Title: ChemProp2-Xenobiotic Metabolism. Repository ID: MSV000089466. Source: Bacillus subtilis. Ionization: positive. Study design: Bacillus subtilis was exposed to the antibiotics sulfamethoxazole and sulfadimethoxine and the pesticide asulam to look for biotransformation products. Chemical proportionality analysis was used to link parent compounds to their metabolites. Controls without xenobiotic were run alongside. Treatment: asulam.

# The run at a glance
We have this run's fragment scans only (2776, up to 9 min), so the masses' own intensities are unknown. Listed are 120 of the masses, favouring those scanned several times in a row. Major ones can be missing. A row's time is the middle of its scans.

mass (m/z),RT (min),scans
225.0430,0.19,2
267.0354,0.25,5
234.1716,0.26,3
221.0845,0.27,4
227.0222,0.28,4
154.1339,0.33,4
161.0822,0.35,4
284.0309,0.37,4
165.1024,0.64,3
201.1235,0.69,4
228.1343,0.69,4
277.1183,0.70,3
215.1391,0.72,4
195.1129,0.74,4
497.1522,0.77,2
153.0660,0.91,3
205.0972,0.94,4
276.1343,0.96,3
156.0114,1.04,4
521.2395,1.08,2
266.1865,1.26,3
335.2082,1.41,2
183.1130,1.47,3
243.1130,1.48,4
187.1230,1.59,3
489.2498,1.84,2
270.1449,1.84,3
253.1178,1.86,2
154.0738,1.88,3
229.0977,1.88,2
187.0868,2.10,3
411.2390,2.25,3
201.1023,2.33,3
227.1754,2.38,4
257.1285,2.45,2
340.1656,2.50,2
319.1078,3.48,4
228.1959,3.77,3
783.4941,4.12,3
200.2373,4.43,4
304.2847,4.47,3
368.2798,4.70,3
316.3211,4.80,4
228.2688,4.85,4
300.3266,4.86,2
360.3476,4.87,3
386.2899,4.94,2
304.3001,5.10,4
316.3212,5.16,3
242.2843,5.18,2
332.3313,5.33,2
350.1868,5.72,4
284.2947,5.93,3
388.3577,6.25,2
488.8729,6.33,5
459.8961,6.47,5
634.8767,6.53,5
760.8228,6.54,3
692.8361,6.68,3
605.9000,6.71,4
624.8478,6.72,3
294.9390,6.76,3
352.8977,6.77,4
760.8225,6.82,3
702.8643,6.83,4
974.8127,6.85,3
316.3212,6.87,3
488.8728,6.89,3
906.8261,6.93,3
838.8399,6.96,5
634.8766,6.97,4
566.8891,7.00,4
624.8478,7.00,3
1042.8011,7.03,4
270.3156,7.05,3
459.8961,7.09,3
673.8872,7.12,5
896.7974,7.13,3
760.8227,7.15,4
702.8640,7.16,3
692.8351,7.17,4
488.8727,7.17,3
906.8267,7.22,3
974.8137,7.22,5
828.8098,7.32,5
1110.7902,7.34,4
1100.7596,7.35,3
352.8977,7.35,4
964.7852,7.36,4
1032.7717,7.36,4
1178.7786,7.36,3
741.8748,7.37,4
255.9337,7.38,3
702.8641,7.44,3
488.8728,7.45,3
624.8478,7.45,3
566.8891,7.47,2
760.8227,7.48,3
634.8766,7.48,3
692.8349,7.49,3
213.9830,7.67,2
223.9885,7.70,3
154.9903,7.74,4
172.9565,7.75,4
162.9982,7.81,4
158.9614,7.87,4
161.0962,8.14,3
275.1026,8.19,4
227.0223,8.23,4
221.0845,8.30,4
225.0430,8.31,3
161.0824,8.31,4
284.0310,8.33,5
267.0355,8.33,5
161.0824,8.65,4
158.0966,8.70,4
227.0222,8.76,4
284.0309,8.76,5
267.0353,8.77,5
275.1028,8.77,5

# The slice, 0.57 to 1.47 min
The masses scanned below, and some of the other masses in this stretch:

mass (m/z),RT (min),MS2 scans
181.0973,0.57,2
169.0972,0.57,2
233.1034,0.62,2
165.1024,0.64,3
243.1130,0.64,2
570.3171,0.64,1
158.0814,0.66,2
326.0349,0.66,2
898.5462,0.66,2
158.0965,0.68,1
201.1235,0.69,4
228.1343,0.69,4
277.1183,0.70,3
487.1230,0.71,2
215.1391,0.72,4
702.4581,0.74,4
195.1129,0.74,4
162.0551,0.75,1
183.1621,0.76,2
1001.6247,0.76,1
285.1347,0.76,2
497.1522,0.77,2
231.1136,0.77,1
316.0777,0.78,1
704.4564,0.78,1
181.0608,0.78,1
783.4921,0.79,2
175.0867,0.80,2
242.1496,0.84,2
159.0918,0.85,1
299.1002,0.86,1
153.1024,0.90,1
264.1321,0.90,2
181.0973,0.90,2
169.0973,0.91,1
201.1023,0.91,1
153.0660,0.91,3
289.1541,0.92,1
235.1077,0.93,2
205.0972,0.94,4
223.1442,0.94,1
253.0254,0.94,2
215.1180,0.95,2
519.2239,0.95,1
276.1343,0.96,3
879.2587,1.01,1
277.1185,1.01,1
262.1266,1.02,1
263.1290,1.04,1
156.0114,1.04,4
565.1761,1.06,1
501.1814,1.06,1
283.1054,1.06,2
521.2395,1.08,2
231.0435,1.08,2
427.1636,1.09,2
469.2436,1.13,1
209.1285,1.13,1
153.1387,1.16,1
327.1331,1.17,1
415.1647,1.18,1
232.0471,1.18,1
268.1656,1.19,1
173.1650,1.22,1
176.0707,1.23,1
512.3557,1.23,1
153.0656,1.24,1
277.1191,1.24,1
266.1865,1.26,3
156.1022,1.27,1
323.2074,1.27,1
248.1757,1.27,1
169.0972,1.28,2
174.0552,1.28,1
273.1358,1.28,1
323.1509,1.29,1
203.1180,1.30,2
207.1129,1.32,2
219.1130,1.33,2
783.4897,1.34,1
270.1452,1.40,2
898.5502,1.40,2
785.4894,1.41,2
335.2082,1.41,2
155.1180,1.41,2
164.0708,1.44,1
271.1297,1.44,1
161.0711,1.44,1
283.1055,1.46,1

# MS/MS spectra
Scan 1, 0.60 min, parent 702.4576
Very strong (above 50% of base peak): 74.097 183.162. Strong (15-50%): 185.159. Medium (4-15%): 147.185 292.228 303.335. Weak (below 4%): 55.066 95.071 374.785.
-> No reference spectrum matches. Candidate ion formulas, none certain: C40H64NO9+ 0.47. By mass alone: 74.097 C4H12N+.

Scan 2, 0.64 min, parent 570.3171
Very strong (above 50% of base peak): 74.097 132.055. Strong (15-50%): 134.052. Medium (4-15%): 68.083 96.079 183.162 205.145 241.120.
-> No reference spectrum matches. Candidate ion formulas, none certain: C27H50NNaO8P+ 0.36. By mass alone: 74.097 C4H12N+.

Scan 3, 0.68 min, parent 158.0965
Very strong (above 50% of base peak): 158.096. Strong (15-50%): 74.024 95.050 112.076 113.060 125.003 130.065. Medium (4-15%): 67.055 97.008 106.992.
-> Best ion formula, uncertain: C11H12N+. Possibly formed in the source. Much of the strong signal is not assigned to this ion.

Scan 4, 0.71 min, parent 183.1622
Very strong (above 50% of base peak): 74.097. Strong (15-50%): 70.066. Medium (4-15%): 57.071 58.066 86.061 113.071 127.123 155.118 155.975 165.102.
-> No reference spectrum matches. No formula scored well. By mass alone: 127.123 C7H15N2+.

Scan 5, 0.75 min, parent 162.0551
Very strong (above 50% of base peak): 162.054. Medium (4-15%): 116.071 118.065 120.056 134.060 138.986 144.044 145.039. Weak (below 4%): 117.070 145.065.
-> Likely formula C9H7NO2 ([M+H]+, ion C9H8NO2+).

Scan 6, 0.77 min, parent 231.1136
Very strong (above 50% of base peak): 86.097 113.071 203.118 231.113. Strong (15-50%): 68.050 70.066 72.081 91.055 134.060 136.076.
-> Likely formula C13H14N2O2 ([M+H]+, ion C13H15N2O2+).
Peak formulas, by exact mass: 68.050 C4H6N+ loss of C9H9NO2; 70.066 C4H8N+ loss of C9H7NO2; 72.081 C4H10N+ loss of C9H5NO2; 91.055 C7H7+ loss of C6H8N2O2; 113.071 C5H9N2O+ loss of C8H6O; 134.060 C8H8NO+ loss of C5H7NO; 136.076 C8H10NO+ loss of C5H5NO; 203.118 C12H15N2O+ loss of CO; 231.113 C13H15N2O2+ (precursor)

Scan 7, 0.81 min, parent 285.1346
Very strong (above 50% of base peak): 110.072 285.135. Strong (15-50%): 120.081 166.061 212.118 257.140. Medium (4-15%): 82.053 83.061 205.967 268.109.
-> [M+H]+ of C15H16N4O2; probably CYCLO(-HIS-PHE), O=C1NC(Cc2cnc[nH]2)C(=O)NC1Cc1ccccc1 or a near isomer. Likely class: Carboxylic acids and derivatives.
Peak formulas, by exact mass: 83.061 C4H7N2+; 110.072 C5H8N3+ loss of C10H9NO2; 120.081 C8H10N+ loss of C7H7N3O2; 166.061 C7H8N3O2+ loss of C8H9N; 212.118 C13H14N3+ loss of C2H3NO2; 257.140 C14H17N4O+ loss of CO; 268.109 C15H14N3O2+ loss of NH3; 285.135 C15H17N4O2+ (precursor)

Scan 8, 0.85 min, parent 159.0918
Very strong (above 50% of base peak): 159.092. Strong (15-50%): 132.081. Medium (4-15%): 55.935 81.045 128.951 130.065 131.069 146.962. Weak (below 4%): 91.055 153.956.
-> Likely formula C10H10N2 ([M+H]+, ion C10H11N2+).
Peak formulas, by exact mass: 81.045 C4H5N2+ loss of C6H6; 91.055 C7H7+ loss of C3H4N2; 130.065 C9H8N+ loss of CH3N; 132.081 C9H10N+ loss of HCN; 159.092 C10H11N2+ (precursor)

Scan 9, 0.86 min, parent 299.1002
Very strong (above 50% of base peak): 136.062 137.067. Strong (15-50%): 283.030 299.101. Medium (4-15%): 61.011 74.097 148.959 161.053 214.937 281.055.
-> Best ion formula, uncertain: C14H16N2NaO4+. This ion alone may not settle the call.
Peak formulas, by exact mass: 74.097 C4H12N+; 161.053 C3H10N2NaO4+ loss of C11H6; 299.101 C14H16N2NaO4+ (precursor)

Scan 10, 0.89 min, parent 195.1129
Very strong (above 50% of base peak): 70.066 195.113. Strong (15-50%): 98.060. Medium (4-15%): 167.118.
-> [M+H]+ of C10H14N2O2; probably O=C1C2CCCN2C(=O)C2CCCN12 or a near isomer.
Peak formulas, by exact mass: 70.066 C4H8N+ loss of C6H7NO2; 98.060 C5H8NO+ loss of C5H7NO; 167.118 C9H15N2O+ loss of CO; 195.113 C10H15N2O2+ (precursor)

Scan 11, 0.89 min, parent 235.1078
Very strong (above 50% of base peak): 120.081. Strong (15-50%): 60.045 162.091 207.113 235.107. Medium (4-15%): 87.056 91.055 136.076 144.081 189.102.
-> Tentatively CYCLO(-PHE-SER), O=C1NC(Cc2ccccc2)C(=O)NC1CO or a related isomer (C12H14N2O3, [M+H]+).
Peak formulas, by exact mass: 60.045 C2H6NO+ loss of C10H9NO2; 87.056 C3H7N2O+ loss of C9H8O2; 91.055 C7H7+ loss of C5H8N2O3; 120.081 C8H10N+ loss of C4H5NO3; 136.076 C8H10NO+ loss of C4H5NO2; 144.081 C10H10N+ loss of C2H5NO3; 162.091 C10H12NO+ loss of C2H3NO2; 189.102 C11H13N2O+ loss of CH2O2; 207.113 C11H15N2O2+ loss of CO; 235.107 C12H15N2O3+ (precursor)

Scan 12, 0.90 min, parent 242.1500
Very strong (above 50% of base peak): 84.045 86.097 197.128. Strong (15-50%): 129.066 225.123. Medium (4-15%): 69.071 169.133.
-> Tentatively CC(C)CC1NC(=O)C(CCC(N)=O)NC1=O or a related isomer (C11H19N3O3, [M+H]+). Likely class: Carboxylic acids and derivatives.
Peak formulas, by exact mass: 69.071 C5H9+ loss of C6H11N3O3; 84.045 C4H6NO+ loss of C7H14N2O2; 86.097 C5H12N+ loss of C6H8N2O3; 129.066 C5H9N2O2+ loss of C6H11NO; 169.133 C9H17N2O+ loss of C2H3NO2; 197.128 C10H17N2O2+ loss of CH3NO; 225.123 C11H17N2O3+ loss of NH3

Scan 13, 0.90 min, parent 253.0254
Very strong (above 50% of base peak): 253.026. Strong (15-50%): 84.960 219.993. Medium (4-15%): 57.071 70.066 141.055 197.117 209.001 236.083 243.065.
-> Likely Asulam, COC(=O)NS(=O)(=O)c1ccc(N)cc1 (C8H10N2O4S, [M+Na]+). This ion alone may not settle the call.
Peak formulas, by exact mass: 57.071 C4H9+ loss of C4HN2NaO4S; 70.066 C4H8N+ loss of C4H2NNaO4S; 141.055 C7H9O3+ loss of CHN2NaOS; 253.026 C8H10N2NaO4S+ (precursor)

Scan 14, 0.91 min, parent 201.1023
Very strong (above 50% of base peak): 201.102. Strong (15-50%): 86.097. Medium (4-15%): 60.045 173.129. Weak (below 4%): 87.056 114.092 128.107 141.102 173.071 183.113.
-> Best ion formula, uncertain: C12H13N2O+.

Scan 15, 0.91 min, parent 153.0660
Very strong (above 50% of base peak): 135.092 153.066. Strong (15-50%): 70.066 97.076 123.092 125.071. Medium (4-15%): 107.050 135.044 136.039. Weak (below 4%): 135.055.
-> Composition C7H9N2O2+; not identified further.

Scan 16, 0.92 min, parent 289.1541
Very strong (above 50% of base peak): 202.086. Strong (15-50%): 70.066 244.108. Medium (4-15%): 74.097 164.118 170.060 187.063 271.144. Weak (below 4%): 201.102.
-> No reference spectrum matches. Candidate ion formulas, none certain: C16H21N2O3+ 0.66. The first would be C16H20N2O3 as [M+H]+. Under C16H21N2O3+: assigned product ions: 271.144 C16H19N2O2+, 202.086 C12H12NO2+, 170.060 C11H8NO+, 74.097 C4H12N+, 70.066 C4H8N+.

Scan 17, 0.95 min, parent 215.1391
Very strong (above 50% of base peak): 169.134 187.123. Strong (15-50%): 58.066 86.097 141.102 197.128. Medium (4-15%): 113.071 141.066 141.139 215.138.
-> Likely formula C10H18N2O3 ([M+H]+, ion C10H19N2O3+).
Ranked candidates for C10H18N2O3 [M+H]+: CC(C)CC1NC(=O)C(C(C)O)NC1=O 16%; 3-butan-2-yl-6-(1-hydroxyethyl)piperazine-2,5-dione, CCC(C)C1NC(=O)C(C(C)O)NC1=O (in silico) 10%; none of these 74%
Peak formulas, by exact mass: 58.066 C3H8N+ loss of C7H11NO3; 86.097 C5H12N+ loss of C5H7NO3; 113.071 C5H9N2O+ loss of C5H10O2; 141.066 C6H9N2O2+ loss of C4H10O; 141.102 C7H13N2O+ loss of C3H6O2; 141.139 C8H17N2+ loss of C2H2O3; 169.134 C9H17N2O+ loss of CH2O2; 197.128 C10H17N2O2+ loss of H2O; 215.138 C10H19N2O3+ (precursor)

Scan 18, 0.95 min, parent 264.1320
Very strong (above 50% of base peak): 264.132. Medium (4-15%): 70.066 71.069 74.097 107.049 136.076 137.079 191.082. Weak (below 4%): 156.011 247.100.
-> Elutes with scan 12, and together they fit one molecule, C11H19N3O3, as [M+H]+ there and [M+Na]+ here. Tentatively CC(C)CC1NC(=O)C(CCC(N)=O)NC1=O or a related isomer (C11H19N3O3, [M+Na]+). Likely class: Carboxylic acids and derivatives. This ion alone may not settle the call.
Peak formulas, by exact mass: 70.066 C4H8N+ loss of C7H11N2NaO3; 74.097 C4H12N+ loss of C7H7N2NaO3; 107.049 C7H7O+ loss of C4H12N3NaO2; 136.076 C8H10NO+ loss of C3H9N2NaO2; 191.082 C10H11N2O2+; 264.132 C11H19N3NaO3+ (precursor)

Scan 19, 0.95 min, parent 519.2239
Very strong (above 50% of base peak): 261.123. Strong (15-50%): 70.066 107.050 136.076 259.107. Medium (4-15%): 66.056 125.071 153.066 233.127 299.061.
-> Likely formula C28H30N4O6 ([M+H]+, ion C28H31N4O6+). Likely class: Carboxylic acids and derivatives.
Peak formulas, by exact mass: 70.066 C4H8N+; 107.050 C7H7O+; 125.071 C6H9N2O+; 136.076 C8H10NO+; 153.066 C7H9N2O2+; 259.107 C14H15N2O3+

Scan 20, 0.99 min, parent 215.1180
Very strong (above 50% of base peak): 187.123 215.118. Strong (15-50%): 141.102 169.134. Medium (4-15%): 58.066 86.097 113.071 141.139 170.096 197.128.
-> Composition C13H15N2O+; not identified further. This scan alone may not settle the call.
Peak formulas, by exact mass: 58.066 C3H8N+ loss of C10H7NO; 113.071 C5H9N2O+ loss of C8H6; 170.096 C12H12N+ loss of CH3NO; 187.123 C12H15N2+ loss of CO; 215.118 C13H15N2O+ (precursor)

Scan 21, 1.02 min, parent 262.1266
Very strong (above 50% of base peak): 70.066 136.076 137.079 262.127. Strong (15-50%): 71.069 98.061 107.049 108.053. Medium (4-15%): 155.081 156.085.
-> cyclo(tyrosyl-prolyl), O=C1NC(Cc2ccc(O)cc2)C(=O)N2CCCC12 or a close isomer (C14H16N2O3, [M+H]+). What was isolated is the M+1 isotope of that ion.

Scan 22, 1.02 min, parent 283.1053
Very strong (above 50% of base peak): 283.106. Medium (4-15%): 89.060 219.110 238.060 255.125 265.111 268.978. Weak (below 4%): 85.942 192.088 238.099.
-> Composition C14H16N2NaO3+; not identified further. This ion alone may not settle the call.

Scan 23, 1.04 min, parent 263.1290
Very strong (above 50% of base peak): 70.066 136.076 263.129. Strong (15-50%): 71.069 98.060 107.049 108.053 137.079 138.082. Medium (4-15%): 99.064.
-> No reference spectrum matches. No formula scored well. By mass alone: 107.049 C7H7O+, 98.060 C5H8NO+.

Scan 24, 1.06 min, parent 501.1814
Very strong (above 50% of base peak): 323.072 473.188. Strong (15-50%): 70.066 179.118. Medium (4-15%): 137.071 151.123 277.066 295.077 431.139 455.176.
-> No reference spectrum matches. No formula scored well. Losses from the precursor: CO to 473.188. By mass alone: 151.123 C9H15N2+, 137.071 C7H9N2O+.

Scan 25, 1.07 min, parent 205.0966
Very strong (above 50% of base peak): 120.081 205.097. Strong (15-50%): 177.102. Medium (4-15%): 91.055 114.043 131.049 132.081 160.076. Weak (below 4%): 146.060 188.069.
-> Tentatively O=C1CNC(=O)C(Cc2ccccc2)N1 or a related isomer (C11H12N2O2, [M+H]+). Likely class: Carboxylic acids and derivatives.
Peak formulas, by exact mass: 91.055 C7H7+ loss of C4H6N2O2; 120.081 C8H10N+ loss of C3H3NO2; 131.049 C9H7O+ loss of C2H6N2O; 132.081 C9H10N+ loss of C2H3NO2; 146.060 C9H8NO+ loss of C2H5NO; 160.076 C10H10NO+ loss of CH3NO; 177.102 C10H13N2O+ loss of CO; 205.097 C11H13N2O2+ (precursor)

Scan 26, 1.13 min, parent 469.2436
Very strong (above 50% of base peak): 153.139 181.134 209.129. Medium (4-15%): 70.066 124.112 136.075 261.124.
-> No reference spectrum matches. No formula scored well. By mass alone: 153.139 C9H17N2+, 124.112 C8H14N+, 70.066 C4H8N+.

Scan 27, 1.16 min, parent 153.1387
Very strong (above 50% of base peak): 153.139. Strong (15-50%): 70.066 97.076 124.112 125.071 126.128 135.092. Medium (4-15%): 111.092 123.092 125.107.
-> Composition C9H17N2+; not identified further.
Peak formulas, by exact mass: 70.066 C4H8N+ loss of C5H9N; 97.076 C5H9N2+ loss of C4H8; 111.092 C6H11N2+ loss of C3H6; 123.092 C7H11N2+ loss of C2H6; 124.112 C8H14N+ loss of CH3N; 125.107 C7H13N2+ loss of C2H4; 126.128 C8H16N+ loss of HCN; 153.139 C9H17N2+ (precursor)

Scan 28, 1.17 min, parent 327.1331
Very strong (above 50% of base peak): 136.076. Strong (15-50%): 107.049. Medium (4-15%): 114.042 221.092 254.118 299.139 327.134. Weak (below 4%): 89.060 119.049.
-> [M+H]+ of C18H18N2O4; probably O=C1NC(Cc2ccc(O)cc2)C(=O)NC1Cc1ccc(O)cc1 or a near isomer.
Peak formulas, by exact mass: 107.049 C7H7O+; 136.076 C8H10NO+ loss of C10H9NO3; 221.092 C11H13N2O3+ loss of C7H6O; 254.118 C16H16NO2+ loss of C2H3NO2; 299.139 C17H19N2O3+ loss of CO; 327.134 C18H19N2O4+ (precursor)

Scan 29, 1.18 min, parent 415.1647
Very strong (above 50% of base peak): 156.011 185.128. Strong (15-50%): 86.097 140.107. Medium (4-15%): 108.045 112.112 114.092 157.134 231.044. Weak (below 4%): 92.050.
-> Likely formula C17H26N4O6S ([M+H]+, ion C17H27N4O6S+). Likely class: Carboxylic acids and derivatives.
Peak formulas, by exact mass: 86.097 C5H12N+; 108.045 C6H6NO+; 112.112 C7H14N+; 114.092 C6H12NO+; 140.107 C8H14NO+; 156.011 C6H6NO2S+; 157.134 C8H17N2O+; 185.128 C9H17N2O2+; 231.044 C8H11N2O4S+ loss of C9H16N2O2

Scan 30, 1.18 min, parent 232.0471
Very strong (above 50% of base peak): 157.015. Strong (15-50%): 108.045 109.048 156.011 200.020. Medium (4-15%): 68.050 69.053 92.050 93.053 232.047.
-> Composition C8H11N2O4S+; not identified further. What was isolated is the M+1 isotope of that ion.

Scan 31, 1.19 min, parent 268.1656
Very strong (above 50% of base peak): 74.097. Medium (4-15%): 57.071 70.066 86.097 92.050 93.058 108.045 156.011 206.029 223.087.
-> Best ion formula, uncertain: C13H22N3O3+. This ion alone may not settle the call.
Peak formulas, by exact mass: 57.071 C4H9+; 70.066 C4H8N+ loss of C9H14N2O3; 74.097 C4H12N+ loss of C9H10N2O3; 86.097 C5H12N+ loss of C8H10N2O3; 92.050 C6H6N+ loss of C7H16N2O3; 93.058 C6H7N+•; 108.045 C6H6NO+ loss of C7H16N2O2

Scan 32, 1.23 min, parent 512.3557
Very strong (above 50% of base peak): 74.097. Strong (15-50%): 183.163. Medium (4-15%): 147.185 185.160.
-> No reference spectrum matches. Candidate ion formulas, none certain: C26H51NNaO7+ 0.17. By mass alone: 74.097 C4H12N+.

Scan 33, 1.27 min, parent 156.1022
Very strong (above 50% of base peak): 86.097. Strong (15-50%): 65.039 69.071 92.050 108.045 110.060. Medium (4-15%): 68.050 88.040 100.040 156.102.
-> Likely formula C8H13NO2 ([M+H]+, ion C8H14NO2+).
Peak formulas, by exact mass: 65.039 C5H5+ loss of C3H9NO2; 68.050 C4H6N+ loss of C4H8O2; 69.071 C5H9+ loss of C3H5NO2; 86.097 C5H12N+ loss of C3H2O2; 88.040 C3H6NO2+ loss of C5H8; 92.050 C6H6N+; 100.040 C4H6NO2+ loss of C4H8; 108.045 C6H6NO+; 110.060 C6H8NO+ loss of C2H6O; 156.102 C8H14NO2+ (precursor)

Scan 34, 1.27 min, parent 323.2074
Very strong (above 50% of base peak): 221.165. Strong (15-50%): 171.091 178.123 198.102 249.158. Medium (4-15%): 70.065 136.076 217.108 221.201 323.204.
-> Best ion formula, uncertain: C16H27N4O3+.
Peak formulas, by exact mass: 70.065 C4H8N+; 136.076 C8H10NO+ loss of C8H17N3O2; 171.091 C11H11N2+; 178.123 C11H16NO+ loss of C5H11N3O2; 221.165 C13H21N2O+ loss of C3H6N2O2; 221.201 C14H25N2+ loss of C2H2N2O3

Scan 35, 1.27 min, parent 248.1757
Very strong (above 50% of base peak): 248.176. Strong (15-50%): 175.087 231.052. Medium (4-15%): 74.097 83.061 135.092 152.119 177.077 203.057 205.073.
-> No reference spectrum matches. No formula scored well. By mass alone: 152.119 C8H14N3+, 135.092 C8H11N2+, 83.061 C4H7N2+.

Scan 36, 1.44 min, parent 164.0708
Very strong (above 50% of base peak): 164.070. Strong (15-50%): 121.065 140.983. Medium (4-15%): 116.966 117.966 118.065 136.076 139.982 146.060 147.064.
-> Likely formula C9H9NO2 ([M+H]+, ion C9H10NO2+).
Peak formulas, by exact mass: 118.065 C8H8N+ loss of CH2O2; 121.065 C8H9O+ loss of HNCO; 136.076 C8H10NO+ loss of CO; 146.060 C9H8NO+ loss of H2O; 164.070 C9H10NO2+ (precursor)

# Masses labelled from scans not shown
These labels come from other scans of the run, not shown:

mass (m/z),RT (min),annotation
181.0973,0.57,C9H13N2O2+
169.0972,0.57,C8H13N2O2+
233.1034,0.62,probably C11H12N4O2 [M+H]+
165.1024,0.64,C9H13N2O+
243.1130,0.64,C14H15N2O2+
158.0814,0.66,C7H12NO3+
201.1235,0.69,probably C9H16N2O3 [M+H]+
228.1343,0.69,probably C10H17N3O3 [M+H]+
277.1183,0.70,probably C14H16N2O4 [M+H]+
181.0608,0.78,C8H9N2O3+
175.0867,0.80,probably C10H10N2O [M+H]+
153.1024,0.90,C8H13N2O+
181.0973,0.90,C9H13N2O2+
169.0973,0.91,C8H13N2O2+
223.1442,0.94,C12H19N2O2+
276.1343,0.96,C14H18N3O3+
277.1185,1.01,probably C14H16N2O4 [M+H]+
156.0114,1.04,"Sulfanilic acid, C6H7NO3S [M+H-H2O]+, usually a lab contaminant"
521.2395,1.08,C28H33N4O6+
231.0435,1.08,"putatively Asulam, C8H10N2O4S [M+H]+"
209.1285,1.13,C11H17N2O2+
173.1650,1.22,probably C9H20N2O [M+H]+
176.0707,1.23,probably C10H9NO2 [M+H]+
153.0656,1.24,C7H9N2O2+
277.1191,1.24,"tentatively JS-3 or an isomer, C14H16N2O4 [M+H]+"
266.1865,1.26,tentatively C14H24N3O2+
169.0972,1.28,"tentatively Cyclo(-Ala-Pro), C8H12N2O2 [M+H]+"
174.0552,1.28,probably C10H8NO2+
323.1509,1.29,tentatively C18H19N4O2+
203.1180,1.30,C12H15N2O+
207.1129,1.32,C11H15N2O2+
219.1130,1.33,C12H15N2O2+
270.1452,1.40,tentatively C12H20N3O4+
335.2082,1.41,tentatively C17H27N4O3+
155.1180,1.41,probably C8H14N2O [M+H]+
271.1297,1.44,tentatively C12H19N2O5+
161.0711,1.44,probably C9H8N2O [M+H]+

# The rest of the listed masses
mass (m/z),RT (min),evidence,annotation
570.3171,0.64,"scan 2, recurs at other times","unlabelled (perhaps background, or a peak's tail)"
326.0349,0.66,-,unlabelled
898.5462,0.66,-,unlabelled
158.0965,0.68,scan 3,tentatively C11H12N+ (the spectrum may be mixed)
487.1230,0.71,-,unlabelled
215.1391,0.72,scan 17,probably C10H18N2O3 [M+H]+
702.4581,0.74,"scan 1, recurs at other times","unlabelled (perhaps background, or a peak's tail)"
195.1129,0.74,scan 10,"likely O=C1C2CCCN2C(=O)C2CCCN12 or an isomer, C10H14N2O2 [M+H]+"
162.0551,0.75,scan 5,probably C9H7NO2 [M+H]+
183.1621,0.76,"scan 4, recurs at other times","unlabelled (perhaps background, or a peak's tail)"
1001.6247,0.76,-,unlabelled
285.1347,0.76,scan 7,"likely CYCLO(-HIS-PHE) or an isomer, C15H16N4O2 [M+H]+"
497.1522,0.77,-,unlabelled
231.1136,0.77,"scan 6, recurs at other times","probably C13H14N2O2 [M+H]+ (perhaps background, or a peak's tail)"
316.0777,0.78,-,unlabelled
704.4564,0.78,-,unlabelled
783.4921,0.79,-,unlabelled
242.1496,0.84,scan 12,"tentatively CC(C)CC1NC(=O)C(CCC(N)=O)NC1=O or an isomer, C11H19N3O3 [M+H]+"
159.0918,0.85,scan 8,probably C10H10N2 [M+H]+
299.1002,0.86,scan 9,tentatively C14H16N2NaO4+
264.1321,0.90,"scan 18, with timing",probably [M+Na]+ of the molecule that gives 242.1496 (tentatively CC(C)CC1NC(=O)C(CCC(N)=O)NC1=O or an isomer)
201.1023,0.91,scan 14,tentatively C12H13N2O+
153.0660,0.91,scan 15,probably C7H9N2O2+
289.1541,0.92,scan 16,unlabelled
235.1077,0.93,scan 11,"tentatively CYCLO(-PHE-SER) or an isomer, C12H14N2O3 [M+H]+"
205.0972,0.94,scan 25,"tentatively O=C1CNC(=O)C(Cc2ccccc2)N1 or an isomer, C11H12N2O2 [M+H]+"
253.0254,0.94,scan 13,"likely Asulam, C8H10N2O4S [M+Na]+"
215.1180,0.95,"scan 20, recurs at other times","probably C13H15N2O+ (perhaps background, or a peak's tail)"
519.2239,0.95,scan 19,probably C28H30N4O6 [M+H]+
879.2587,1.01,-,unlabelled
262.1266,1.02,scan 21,perhaps an isotope peak of C14H17N2O3+
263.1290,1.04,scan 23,unlabelled
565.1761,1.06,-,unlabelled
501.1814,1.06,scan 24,unlabelled
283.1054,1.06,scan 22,probably C14H16N2NaO3+
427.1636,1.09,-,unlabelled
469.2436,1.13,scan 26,unlabelled
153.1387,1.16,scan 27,C9H17N2+
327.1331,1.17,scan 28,"likely O=C1NC(Cc2ccc(O)cc2)C(=O)NC1Cc1ccc(O)cc1 or an isomer, C18H18N2O4 [M+H]+"
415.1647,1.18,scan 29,probably C17H26N4O6S [M+H]+
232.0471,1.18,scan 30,perhaps an isotope peak of C8H11N2O4S+
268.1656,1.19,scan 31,tentatively C13H22N3O3+
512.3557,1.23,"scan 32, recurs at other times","unlabelled (perhaps background, or a peak's tail)"
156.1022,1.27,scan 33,probably C8H13NO2 [M+H]+
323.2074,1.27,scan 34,tentatively C16H27N4O3+
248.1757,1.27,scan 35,unlabelled
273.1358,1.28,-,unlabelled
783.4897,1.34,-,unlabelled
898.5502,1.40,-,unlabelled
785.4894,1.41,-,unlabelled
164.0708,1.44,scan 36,probably C9H9NO2 [M+H]+
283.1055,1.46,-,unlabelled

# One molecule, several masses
- At 0.84 min, 2 masses probably come from one molecule, tentatively CC(C)CC1NC(=O)C(CCC(N)=O)NC1=O or an isomer (C11H19N3O3): 242.1496 [M+H]+ and 264.1321 [M+Na]+.